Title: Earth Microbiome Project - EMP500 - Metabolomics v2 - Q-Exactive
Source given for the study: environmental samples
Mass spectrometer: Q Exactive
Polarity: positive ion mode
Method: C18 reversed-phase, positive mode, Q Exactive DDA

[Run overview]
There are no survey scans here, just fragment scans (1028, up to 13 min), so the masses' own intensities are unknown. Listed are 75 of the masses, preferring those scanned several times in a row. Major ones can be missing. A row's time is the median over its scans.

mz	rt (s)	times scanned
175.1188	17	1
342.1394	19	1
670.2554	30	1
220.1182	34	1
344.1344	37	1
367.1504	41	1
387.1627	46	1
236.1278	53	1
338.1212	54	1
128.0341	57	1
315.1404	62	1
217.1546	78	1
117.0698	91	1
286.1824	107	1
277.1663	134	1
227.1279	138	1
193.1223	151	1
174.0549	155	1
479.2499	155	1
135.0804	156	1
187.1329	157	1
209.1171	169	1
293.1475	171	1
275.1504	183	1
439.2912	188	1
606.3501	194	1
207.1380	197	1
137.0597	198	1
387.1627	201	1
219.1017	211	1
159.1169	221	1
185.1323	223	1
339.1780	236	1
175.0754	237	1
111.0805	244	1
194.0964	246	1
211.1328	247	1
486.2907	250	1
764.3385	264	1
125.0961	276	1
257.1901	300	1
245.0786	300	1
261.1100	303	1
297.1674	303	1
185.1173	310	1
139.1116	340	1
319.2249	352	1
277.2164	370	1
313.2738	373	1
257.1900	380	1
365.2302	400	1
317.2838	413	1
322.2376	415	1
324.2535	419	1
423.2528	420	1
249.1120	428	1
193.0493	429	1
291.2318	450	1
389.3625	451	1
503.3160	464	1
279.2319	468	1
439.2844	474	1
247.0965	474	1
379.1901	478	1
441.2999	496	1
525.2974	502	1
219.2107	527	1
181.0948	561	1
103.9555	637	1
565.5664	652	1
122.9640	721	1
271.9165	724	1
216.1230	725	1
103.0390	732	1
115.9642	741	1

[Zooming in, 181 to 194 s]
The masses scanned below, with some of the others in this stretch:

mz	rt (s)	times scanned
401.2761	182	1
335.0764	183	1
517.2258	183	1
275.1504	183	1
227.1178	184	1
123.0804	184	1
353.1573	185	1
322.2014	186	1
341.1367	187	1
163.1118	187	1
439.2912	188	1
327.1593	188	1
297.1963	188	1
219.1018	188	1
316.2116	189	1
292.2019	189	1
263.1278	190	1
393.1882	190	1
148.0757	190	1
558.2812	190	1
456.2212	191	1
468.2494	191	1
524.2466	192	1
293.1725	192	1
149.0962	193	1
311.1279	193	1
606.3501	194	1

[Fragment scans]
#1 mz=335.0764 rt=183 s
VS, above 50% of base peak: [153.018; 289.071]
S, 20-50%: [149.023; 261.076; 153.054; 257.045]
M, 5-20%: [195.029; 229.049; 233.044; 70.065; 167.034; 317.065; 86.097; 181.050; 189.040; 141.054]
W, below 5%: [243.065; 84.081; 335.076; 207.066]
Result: Mass differences fit H2O to 317.065, CH2O2 to 289.071, C2H2O3 to 261.076. Low-mass fragments fit 153.054 C8H9O3+, 141.054 C7H9O3+, 86.097 C5H12N+, 70.065 C4H8N+.

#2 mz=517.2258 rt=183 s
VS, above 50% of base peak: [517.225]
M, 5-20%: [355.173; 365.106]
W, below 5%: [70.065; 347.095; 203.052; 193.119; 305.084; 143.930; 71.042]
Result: Mass differences fit C6H10O5 to 355.173, C12H20O10 to 193.119. Low-mass fragments fit 70.065 C4H8N+.

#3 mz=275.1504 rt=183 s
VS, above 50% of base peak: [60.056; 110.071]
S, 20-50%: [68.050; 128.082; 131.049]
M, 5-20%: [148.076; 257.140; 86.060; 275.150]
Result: Best ion formula, uncertain: C14H19N4O2+. Confidence 0.76.
Annotated peaks:
  68.050: C4H6N+
  86.060: C4H8NO+ (C10H11N3O lost)
  110.071: C5H8N3+ (C9H11NO2 lost)
  128.082: C5H10N3O+ (C9H9NO lost)
  131.049: C9H7O+ (C5H12N4O lost)
  148.076: C9H10NO+ (C5H9N3O lost)
  257.140: C14H17N4O+ (H2O lost)
  275.150: C14H19N4O2+ precursor

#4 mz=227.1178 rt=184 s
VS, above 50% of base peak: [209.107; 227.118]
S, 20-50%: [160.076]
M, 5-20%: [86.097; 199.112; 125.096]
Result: The ion is C14H15N2O+. Confidence 1.00.
Annotated peaks:
  160.076: C10H10NO+ (C4H5N lost)
  209.107: C14H13N2+ (H2O lost)
  227.118: C14H15N2O+ precursor

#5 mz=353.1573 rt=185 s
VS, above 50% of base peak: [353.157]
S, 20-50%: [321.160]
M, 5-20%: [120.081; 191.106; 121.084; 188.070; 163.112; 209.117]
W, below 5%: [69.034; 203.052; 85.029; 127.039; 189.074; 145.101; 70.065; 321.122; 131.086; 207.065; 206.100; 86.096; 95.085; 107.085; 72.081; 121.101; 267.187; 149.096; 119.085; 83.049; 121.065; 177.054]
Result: Low-mass fragments fit 163.112 C11H15O+, 145.101 C11H13+, 131.086 C10H11+, 127.039 C6H7O3+, 120.081 C8H10N+, 95.085 C7H11+, 86.096 C5H12N+, 85.029 C4H5O2+, 70.065 C4H8N+, 69.034 C4H5O+. Often a marker: 120.081 (phenylalanine immonium); isomers are possible.

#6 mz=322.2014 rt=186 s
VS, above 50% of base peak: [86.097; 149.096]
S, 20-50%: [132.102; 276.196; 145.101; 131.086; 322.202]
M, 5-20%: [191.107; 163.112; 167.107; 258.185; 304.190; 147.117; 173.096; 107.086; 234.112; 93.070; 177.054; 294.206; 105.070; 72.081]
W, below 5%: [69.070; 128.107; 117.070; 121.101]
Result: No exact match. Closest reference: JA-L-Ile, CCC=CCC1C(=O)CCC1CC(=O)NC(C(=O)O)C(C)CC ([M+H]+ 324.2169), shifted by -2.0157 (-H2). Ion C18H28NO4+, neutral C18H27NO4. The formula is firmer than the structure.
Annotated peaks:
  69.070: C5H9+
  86.097: C5H12N+
  93.070: C7H9+
  105.070: C8H9+
  107.086: C8H11+
  117.070: C9H9+
  121.101: C9H13+
  128.107: C7H14NO+ (C11H14O3 lost)
  131.086: C10H11+ (C8H17NO4 lost)
  132.102: C6H14NO2+ (C12H14O2 lost)
  145.101: C11H13+ (C7H15NO4 lost)
  147.117: C11H15+ (C7H13NO4 lost)
  149.096: C10H13O+ (C8H15NO3 lost)
  163.112: C11H15O+ (C7H13NO3 lost)
  173.096: C12H13O+ (C6H15NO3 lost)
  191.107: C12H15O2+ (C6H13NO2 lost)
  258.185: C17H24NO+ (CH2O2 + H2O lost)
  276.196: C17H26NO2+ (CH2O2 lost)
  322.202: C18H28NO4+ precursor

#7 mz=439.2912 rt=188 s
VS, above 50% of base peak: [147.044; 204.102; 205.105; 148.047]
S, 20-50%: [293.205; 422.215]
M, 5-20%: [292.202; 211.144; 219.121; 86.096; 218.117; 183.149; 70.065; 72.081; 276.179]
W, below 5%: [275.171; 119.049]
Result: Ion C22H39N4O5+, likely [M+H]+ of C22H38N4O5; structure open. This scan alone may not settle the call. Confidence 0.79.
Annotated peaks:
  70.065: C4H8N+
  72.081: C4H10N+
  86.096: C5H12N+
  119.049: C8H7O+
  147.044: C9H7O2+
  183.149: C10H19N2O+
  204.102: C12H14NO2+
  211.144: C11H19N2O2+
  218.117: C13H16NO2+
  275.171: C11H23N4O4+ (C11H16O lost)
  292.202: C16H26N3O2+ (C6H13NO3 lost)

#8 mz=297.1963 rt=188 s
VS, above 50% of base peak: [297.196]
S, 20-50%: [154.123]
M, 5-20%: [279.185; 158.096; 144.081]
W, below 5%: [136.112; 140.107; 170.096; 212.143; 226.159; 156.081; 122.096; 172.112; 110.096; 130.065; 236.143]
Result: Ion C19H25N2O+, likely [M+H]+ of C19H24N2O; structure open. Confidence 0.92.
Annotated peaks:
  110.096: C7H12N+ (C12H13NO lost)
  122.096: C8H12N+ (C11H13NO lost)
  130.065: C9H8N+ (C10H17NO lost)
  136.112: C9H14N+ (C10H11NO lost)
  140.107: C8H14NO+ (C11H11N lost)
  144.081: C10H10N+ (C9H15NO lost)
  154.123: C9H16NO+ (C10H9N lost)
  156.081: C11H10N+ (C8H15NO lost)
  158.096: C11H12N+ (C8H13NO lost)
  170.096: C12H12N+ (C7H13NO lost)
  172.112: C12H14N+ (C7H11NO lost)
  212.143: C15H18N+ (C4H7NO lost)
  226.159: C16H20N+ (C3H5NO lost)
  236.143: C17H18N+ (C2H7NO lost)
  279.185: C19H23N2+ (H2O lost)
  297.196: C19H25N2O+ precursor
Ranked candidates for C19H24N2O [M+H]+:
  45% Voaphylline, CCC12CCc3[nH]c4ccccc4c3CCN(CC3OC31)C2
  8% 14-Isoeburnamine, CCC12CCCN3CCc4c(n(c5ccccc45)C(O)C1)C32
  7% c1ccc2c3c([nH]c2c1)CCC12CCOC1CCN(CC3)C2
  5% CCC1(CC=O)CCCN2CCc3c([nH]c4ccccc34)C21
  35% not listed

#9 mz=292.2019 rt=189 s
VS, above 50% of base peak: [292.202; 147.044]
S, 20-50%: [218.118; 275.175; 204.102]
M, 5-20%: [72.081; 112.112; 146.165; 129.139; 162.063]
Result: The ion is C16H26N3O2+. Confidence 0.97.
Annotated peaks:
  72.081: C4H10N+
  112.112: C7H14N+ (C9H12N2O2 lost)
  129.139: C7H17N2+ (C9H9NO2 lost)
  146.165: C7H20N3+ (C9H6O2 lost)
  147.044: C9H7O2+ (C7H19N3 lost)
  204.102: C12H14NO2+ (C4H12N2 lost)
  218.118: C13H16NO2+ (C3H10N2 lost)
  275.175: C16H23N2O2+ (NH3 lost)
  292.202: C16H26N3O2+ precursor

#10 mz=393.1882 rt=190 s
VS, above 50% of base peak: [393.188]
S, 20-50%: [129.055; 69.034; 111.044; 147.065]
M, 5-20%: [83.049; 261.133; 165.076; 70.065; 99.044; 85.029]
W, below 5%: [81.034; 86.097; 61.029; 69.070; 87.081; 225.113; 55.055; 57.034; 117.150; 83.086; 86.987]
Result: Low-mass fragments fit 165.076 C6H13O5+, 147.065 C6H11O4+, 129.055 C6H9O3+, 111.044 C6H7O2+, 99.044 C5H7O2+, 87.081 C5H11O+, 86.097 C5H12N+, 85.029 C4H5O2+, 83.086 C6H11+, 83.049 C5H7O+, 81.034 C5H5O+, 70.065 C4H8N+, 69.070 C5H9+, 69.034 C4H5O+, 61.029 C2H5O2+, 55.055 C4H7+. Often a marker: 70.065 (proline immonium); isomers are possible.

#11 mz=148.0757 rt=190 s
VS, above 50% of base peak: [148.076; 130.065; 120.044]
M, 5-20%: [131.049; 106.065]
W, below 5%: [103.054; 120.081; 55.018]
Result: Ion C9H10NO+, likely [M+H]+ of C9H9NO; structure open. Confidence 0.86.
Annotated peaks:
  55.018: C3H3O+ (C6H7N lost)
  103.054: C8H7+ (CH3NO lost)
  106.065: C7H8N+ (C2H2O lost)
  120.044: C7H6NO+ (C2H4 lost)
  120.081: C8H10N+ (CO lost)
  130.065: C9H8N+ (H2O lost)
  131.049: C9H7O+ (NH3 lost)
  148.076: C9H10NO+ precursor

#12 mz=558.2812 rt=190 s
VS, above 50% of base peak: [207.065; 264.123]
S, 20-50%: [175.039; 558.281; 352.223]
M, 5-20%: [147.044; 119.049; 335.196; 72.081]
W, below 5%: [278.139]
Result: Tentatively N(1),N(8)-bis(sinapoyl)-spermidine, COc1cc(C=CC(=O)NCCCCNCCCNC(=O)C=Cc2cc(OC)c(O)c(OC)c2)cc(OC)c1O or a related isomer (C29H39N3O8, [M+H]+). Confidence 0.51.
Annotated peaks:
  72.081: C4H10N+
  119.049: C8H7O+
  147.044: C9H7O2+
  175.039: C10H7O3+
  207.065: C11H11O4+
  264.123: C14H18NO4+
  278.139: C15H20NO4+
  335.196: C18H27N2O4+
  352.223: C18H30N3O4+
  558.281: C29H40N3O8+ precursor
Ranked candidates for C29H39N3O8 [M+H]+:
  38% N(1),N(8)-bis(sinapoyl)-spermidine, COc1cc(C=CC(=O)NCCCCNCCCNC(=O)C=Cc2cc(OC)c(O)c(OC)c2)cc(OC)c1O
  11% COc1cc(C=CC(=O)NCCCCN(CCCN)C(=O)C=Cc2cc(OC)c(O)c(OC)c2)cc(OC)c1O
  9% COc1cc(C=CC(=O)NCCCN(CCCCN)C(=O)C=Cc2cc(OC)c(O)c(OC)c2)cc(OC)c1O
  42% not listed

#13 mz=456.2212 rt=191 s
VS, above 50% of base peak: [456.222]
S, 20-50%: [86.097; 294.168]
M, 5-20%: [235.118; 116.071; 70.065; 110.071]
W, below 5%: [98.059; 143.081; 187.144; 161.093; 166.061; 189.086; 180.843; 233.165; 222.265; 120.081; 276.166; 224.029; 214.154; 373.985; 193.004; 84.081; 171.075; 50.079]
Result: Mass differences fit C6H10O5 to 294.168. Low-mass fragments fit 143.081 C6H11N2O2+, 120.081 C8H10N+, 116.071 C5H10NO2+, 110.071 C5H8N3+, 86.097 C5H12N+, 70.065 C4H8N+. Often a marker: 110.071 (histidine immonium), 86.097 (leucine or isoleucine immonium), 70.065 (proline immonium); isomers are possible.

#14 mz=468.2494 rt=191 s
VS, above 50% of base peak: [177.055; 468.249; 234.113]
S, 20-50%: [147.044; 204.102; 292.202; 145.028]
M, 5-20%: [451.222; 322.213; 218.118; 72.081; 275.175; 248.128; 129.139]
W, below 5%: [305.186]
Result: The ion is C26H34N3O5+. Confidence 1.00.
Annotated peaks:
  72.081: C4H10N+
  129.139: C7H17N2+
  145.028: C9H5O2+
  147.044: C9H7O2+
  177.055: C10H9O3+
  204.102: C12H14NO2+
  218.118: C13H16NO2+
  234.113: C13H16NO3+
  248.128: C14H18NO3+
  275.175: C16H23N2O2+ (C10H11NO3 lost)
  292.202: C16H26N3O2+ (C10H8O3 lost)
  305.186: C17H25N2O3+ (C9H9NO2 lost)
  322.213: C17H28N3O3+ (C9H6O2 lost)
  451.222: C26H31N2O5+ (NH3 lost)
  468.249: C26H34N3O5+ precursor

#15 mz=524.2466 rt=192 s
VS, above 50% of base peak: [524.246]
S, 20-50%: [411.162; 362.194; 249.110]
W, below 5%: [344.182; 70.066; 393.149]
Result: Ion C24H39NNaO10+, likely [M+Na]+ of C24H39NO10; structure open. Confidence 0.96.
Annotated peaks:
  70.066: C4H8N+
  249.110: C12H18NaO4+
  362.194: C18H29NNaO5+ (C6H10O5 lost)
  411.162: C18H28NaO9+ (C6H11NO lost)
  524.246: C24H39NNaO10+ precursor

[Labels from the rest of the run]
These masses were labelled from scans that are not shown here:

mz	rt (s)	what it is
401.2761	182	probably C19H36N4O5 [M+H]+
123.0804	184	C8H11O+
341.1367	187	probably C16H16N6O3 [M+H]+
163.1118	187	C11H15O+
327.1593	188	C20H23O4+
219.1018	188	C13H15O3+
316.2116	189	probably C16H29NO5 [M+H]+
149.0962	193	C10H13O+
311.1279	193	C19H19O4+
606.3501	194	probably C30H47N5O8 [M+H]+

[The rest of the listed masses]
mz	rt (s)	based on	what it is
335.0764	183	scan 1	unlabelled
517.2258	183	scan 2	unlabelled
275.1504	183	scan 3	tentatively C14H19N4O2+
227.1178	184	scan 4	C14H15N2O+
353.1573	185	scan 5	unlabelled
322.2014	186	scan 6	probably C18H27NO4 [M+H]+
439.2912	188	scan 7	probably C22H38N4O5 [M+H]+
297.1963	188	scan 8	probably C19H24N2O [M+H]+
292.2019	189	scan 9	C16H26N3O2+
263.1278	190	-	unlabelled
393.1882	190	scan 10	unlabelled
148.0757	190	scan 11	probably C9H9NO [M+H]+
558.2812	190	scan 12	tentatively N(1),N(8)-bis(sinapoyl)-spermidine or an isomer, C29H39N3O8 [M+H]+
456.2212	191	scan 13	unlabelled
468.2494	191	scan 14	C26H34N3O5+
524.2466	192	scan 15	probably C24H39NO10 [M+Na]+
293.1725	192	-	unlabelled